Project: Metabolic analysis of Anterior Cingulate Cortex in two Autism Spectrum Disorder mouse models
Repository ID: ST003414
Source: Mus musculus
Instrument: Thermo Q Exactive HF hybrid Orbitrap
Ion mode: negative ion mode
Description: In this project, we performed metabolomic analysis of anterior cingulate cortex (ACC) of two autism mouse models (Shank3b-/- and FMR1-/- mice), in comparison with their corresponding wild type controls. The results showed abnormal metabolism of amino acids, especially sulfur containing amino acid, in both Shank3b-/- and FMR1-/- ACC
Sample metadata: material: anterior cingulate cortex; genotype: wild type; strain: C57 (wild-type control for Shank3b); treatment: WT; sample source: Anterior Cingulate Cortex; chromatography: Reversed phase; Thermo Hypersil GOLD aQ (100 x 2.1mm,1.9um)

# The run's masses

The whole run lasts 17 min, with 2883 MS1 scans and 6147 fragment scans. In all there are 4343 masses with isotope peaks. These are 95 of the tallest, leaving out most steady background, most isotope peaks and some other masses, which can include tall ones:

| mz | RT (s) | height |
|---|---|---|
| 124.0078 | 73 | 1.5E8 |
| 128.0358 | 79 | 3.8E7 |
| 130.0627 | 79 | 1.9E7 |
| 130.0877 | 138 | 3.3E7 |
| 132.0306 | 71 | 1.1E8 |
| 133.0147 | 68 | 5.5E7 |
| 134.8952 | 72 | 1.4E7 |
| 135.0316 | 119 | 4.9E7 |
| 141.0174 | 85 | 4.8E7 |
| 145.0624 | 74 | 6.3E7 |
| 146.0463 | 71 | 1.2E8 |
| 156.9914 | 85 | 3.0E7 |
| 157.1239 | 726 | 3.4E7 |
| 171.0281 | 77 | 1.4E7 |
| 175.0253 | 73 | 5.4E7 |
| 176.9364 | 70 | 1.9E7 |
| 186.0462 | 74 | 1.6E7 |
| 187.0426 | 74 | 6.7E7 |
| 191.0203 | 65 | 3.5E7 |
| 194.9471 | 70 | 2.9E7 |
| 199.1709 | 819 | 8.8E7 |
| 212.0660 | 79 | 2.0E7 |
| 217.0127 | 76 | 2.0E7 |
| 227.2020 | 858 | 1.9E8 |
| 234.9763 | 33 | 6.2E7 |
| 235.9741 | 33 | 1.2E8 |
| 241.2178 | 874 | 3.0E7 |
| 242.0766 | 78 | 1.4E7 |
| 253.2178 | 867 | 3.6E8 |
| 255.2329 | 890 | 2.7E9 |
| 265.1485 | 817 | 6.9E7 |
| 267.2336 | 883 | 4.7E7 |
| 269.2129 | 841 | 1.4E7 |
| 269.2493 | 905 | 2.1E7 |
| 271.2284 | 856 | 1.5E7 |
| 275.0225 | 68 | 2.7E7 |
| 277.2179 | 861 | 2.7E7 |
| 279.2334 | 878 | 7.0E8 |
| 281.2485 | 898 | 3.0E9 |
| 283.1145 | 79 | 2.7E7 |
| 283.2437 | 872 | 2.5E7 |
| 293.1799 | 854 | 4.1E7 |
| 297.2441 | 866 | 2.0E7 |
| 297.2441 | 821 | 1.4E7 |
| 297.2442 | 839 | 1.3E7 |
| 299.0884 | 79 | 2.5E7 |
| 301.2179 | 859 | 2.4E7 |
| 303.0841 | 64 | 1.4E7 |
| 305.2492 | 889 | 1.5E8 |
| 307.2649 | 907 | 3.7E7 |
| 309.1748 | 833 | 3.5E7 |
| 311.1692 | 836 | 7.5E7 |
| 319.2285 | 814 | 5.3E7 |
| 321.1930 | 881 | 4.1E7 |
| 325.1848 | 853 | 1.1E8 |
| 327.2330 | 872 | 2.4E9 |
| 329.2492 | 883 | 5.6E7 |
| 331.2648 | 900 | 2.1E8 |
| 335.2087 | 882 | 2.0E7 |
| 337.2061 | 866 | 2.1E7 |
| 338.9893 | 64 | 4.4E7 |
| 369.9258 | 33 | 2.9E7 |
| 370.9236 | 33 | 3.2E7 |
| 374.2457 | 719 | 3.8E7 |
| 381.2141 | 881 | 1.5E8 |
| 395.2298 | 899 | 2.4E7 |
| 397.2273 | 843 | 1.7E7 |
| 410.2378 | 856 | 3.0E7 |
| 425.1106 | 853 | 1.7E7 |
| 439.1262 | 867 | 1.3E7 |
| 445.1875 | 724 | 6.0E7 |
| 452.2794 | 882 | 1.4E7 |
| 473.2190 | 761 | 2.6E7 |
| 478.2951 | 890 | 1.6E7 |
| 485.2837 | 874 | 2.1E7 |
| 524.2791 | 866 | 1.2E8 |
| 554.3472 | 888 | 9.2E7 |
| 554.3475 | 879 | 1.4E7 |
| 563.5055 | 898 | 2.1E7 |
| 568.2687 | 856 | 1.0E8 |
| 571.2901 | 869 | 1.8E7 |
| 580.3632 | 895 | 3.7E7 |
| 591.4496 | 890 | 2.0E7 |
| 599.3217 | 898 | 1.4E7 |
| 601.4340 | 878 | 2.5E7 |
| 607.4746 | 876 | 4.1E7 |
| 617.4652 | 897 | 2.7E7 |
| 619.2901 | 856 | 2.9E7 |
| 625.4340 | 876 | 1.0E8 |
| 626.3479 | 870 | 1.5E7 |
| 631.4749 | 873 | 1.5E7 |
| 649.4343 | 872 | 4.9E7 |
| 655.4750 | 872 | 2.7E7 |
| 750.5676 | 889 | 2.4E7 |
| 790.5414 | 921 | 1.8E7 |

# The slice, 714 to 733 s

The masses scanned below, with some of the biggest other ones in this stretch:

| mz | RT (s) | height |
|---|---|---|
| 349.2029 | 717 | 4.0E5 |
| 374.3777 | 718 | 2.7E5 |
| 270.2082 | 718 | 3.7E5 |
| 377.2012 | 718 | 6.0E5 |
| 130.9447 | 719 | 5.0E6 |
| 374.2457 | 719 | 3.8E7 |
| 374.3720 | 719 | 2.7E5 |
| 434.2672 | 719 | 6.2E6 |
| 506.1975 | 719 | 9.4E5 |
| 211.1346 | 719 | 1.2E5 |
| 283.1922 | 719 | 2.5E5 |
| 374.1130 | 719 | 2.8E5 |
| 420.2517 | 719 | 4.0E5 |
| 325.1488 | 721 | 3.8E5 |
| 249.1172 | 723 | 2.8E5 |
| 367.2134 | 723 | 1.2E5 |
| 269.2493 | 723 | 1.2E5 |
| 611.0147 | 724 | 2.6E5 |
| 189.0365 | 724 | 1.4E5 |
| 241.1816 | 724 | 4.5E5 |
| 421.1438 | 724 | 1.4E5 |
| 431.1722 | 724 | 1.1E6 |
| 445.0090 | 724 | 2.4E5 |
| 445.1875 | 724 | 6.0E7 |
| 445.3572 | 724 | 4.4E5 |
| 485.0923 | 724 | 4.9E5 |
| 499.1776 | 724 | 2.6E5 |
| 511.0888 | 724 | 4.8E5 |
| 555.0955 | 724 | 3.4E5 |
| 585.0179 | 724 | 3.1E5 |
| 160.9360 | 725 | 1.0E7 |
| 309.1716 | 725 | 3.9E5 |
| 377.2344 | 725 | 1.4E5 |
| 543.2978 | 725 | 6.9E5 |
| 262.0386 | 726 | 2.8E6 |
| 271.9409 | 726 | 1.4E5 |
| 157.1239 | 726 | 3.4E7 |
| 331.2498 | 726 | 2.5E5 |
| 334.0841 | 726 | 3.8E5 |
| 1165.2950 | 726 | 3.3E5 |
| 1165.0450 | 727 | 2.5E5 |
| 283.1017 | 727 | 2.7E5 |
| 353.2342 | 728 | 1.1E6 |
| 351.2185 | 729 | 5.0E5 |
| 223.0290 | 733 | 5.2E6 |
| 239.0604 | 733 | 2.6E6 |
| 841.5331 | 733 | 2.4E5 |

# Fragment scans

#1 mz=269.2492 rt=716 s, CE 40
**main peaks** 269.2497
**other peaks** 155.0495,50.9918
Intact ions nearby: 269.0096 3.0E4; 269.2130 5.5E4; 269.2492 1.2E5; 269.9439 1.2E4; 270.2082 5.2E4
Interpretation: Composition C17H33O2-; not identified further. A better scan would help confirm this.

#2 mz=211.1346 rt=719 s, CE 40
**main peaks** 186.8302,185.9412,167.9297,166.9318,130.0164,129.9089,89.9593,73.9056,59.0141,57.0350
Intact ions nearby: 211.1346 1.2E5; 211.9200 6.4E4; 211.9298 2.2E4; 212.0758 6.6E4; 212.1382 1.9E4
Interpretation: Tentative composition C12H19O3-. Much of the strong signal is not assigned to this ion.

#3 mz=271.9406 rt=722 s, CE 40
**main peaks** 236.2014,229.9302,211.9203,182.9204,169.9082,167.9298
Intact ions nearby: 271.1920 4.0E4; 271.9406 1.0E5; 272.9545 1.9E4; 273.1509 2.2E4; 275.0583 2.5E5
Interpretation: Likely inorganic or metal-containing ion.

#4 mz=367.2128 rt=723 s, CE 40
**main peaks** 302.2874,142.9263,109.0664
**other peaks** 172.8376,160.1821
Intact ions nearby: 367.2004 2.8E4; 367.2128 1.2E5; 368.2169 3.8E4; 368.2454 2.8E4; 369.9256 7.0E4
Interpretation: Tentative composition C20H31O6-. A better scan would help confirm this. Much of the strong signal is not assigned to this ion.

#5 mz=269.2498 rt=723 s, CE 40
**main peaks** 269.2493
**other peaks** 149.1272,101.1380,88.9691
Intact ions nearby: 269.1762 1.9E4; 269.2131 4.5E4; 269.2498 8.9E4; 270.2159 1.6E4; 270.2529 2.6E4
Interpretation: Tentative composition C17H33O2-.

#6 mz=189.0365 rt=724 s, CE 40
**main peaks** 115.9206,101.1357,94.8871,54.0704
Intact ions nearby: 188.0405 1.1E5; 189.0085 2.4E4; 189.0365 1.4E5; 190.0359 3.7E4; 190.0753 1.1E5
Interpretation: Likely inorganic or metal-containing ion. A better scan would help confirm this.

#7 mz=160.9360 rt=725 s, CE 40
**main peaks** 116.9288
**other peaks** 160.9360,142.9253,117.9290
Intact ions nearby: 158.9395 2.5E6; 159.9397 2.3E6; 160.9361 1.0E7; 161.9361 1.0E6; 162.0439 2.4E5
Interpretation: Likely inorganic or metal-containing ion.

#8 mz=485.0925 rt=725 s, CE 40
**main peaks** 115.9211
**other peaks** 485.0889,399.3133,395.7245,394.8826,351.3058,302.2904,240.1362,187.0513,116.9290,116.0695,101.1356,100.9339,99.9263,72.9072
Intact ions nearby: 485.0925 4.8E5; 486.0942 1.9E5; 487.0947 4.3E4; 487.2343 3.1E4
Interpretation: Likely inorganic or metal-containing ion.

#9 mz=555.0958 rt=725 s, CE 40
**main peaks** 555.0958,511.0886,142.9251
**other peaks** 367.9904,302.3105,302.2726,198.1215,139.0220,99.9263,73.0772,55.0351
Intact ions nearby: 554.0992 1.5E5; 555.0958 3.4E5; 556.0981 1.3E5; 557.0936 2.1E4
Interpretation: Likely inorganic or metal-containing ion.

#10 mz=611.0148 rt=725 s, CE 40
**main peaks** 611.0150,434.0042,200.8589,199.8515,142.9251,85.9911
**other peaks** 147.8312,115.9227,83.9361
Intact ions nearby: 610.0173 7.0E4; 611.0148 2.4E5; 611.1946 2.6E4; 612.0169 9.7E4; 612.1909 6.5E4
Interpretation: Likely inorganic or metal-containing ion.

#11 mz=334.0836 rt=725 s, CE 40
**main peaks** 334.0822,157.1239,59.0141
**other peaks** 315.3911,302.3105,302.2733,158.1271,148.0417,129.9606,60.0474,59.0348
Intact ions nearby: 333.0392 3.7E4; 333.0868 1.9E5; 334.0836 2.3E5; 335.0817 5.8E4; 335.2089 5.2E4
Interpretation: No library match. Tentative formulas, best first: C9H22NO8P2-, score 0.13.

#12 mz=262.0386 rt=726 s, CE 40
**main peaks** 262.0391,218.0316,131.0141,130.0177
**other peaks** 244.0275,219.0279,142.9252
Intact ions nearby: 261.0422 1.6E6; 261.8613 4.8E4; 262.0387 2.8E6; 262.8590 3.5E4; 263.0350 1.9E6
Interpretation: Likely metal adduct ion.

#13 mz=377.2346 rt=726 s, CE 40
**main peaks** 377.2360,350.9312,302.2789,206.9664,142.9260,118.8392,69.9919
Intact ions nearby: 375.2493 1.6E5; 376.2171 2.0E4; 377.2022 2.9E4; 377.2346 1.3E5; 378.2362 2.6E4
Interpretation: Tentative composition C22H33O5-. Much of the strong signal is not assigned to this ion.

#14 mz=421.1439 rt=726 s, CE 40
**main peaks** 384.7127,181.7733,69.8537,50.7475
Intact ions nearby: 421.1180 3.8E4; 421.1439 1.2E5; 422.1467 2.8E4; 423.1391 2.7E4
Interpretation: Tentative composition C22H26ClO6-. This ion alone may not settle the call. Much of the strong signal is not assigned to this ion.

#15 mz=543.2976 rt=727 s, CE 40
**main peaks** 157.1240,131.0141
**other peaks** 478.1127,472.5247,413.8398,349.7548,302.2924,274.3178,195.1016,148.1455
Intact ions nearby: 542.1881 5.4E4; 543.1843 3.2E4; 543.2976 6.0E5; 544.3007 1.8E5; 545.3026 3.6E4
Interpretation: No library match. Formula: undetermined.

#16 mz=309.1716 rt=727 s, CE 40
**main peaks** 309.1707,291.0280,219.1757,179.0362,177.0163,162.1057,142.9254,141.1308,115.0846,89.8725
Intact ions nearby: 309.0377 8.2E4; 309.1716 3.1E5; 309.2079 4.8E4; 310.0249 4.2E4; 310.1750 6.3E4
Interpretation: Tentative composition C17H25O5-. A better scan would help confirm this. Much of the strong signal is not assigned to this ion.

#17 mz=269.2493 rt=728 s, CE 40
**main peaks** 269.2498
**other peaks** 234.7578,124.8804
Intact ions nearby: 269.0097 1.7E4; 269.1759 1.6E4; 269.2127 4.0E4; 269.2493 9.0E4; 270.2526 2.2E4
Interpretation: Composition C17H33O2-; not identified further. A better scan would help confirm this.

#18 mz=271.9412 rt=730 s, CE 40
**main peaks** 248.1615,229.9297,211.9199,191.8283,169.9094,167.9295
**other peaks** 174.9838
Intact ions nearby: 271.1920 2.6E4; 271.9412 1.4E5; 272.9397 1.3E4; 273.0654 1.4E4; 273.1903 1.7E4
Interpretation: Likely inorganic or metal-containing ion.

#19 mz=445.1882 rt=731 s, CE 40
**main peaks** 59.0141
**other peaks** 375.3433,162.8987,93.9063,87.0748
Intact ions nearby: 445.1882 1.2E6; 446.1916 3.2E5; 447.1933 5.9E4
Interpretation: Comes out with scan 14, and together they fit one molecule, C22H26O6, as [M+Cl]- there and [M+CH3COO]- here. The ion is then C24H29O8-.
Peaks:
- 59.0141 C2H3O2-

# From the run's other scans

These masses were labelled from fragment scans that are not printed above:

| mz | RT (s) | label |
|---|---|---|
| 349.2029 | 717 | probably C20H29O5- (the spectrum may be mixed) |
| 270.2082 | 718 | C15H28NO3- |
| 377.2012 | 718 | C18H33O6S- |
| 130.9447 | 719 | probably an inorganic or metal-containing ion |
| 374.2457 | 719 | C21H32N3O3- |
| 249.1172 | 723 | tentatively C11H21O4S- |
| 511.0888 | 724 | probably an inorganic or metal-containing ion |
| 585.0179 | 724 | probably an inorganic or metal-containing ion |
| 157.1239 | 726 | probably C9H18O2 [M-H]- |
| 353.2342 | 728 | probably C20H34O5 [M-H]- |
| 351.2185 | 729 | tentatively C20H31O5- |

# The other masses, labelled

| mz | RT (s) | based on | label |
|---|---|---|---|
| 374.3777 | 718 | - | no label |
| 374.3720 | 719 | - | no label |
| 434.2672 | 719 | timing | probably [M+CH3COO]- of the molecule that gives 374.2457 (C21H33N3O3) |
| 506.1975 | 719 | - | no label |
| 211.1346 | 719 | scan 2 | tentatively C12H19O3- (the spectrum may be mixed) |
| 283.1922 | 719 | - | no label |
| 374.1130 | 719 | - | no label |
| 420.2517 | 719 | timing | probably [M+HCOO]- of the molecule that gives 374.2457 (C21H33N3O3) |
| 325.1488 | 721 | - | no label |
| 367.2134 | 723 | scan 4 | tentatively C20H31O6- (the spectrum may be mixed) |
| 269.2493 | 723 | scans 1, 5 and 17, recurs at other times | probably C17H33O2- (perhaps background, or a peak's tail) |
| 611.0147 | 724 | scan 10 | probably an inorganic or metal-containing ion |
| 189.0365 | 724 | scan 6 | probably an inorganic or metal-containing ion |
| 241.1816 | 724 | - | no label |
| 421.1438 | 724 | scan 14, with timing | probably [M+Cl]- of the molecule that gives 445.1875 (tentatively C22H26O6) |
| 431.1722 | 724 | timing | probably [M+HCOO]- of the molecule that gives 445.1875 (tentatively C22H26O6) |
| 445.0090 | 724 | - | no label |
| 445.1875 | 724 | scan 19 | tentatively C24H29O8-, which with 431.1722 and 421.1438 fits [M+CH3COO]- of C22H26O6 |
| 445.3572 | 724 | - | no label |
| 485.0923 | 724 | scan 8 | probably an inorganic or metal-containing ion |
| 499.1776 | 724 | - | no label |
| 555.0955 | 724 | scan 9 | probably an inorganic or metal-containing ion |
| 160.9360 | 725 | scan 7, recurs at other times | probably an inorganic or metal-containing ion (perhaps background, or a peak's tail) |
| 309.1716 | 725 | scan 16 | tentatively C17H25O5- (the spectrum may be mixed) |
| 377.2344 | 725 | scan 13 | tentatively C22H33O5- (the spectrum may be mixed) |
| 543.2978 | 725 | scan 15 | no label |
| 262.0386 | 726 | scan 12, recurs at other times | probably a metal adduct ion (perhaps background, or a peak's tail) |
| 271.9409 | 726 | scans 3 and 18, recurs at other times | probably an inorganic or metal-containing ion (perhaps background, or a peak's tail) |
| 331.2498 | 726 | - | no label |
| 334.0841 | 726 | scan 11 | no label |
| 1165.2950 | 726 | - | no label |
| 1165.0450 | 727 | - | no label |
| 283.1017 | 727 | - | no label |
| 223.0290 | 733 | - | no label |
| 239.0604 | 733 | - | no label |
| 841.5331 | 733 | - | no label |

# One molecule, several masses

- At 719 s, 3 masses probably come from one molecule, C21H33N3O3: 374.2457 [M-H]-, 420.2517 [M+HCOO]- and 434.2672 [M+CH3COO]-.
- At 724 s, 3 masses probably come from one molecule, C22H26O6: 445.1875 [M+CH3COO]-, 431.1722 [M+HCOO]- and 421.1438 [M+Cl]-.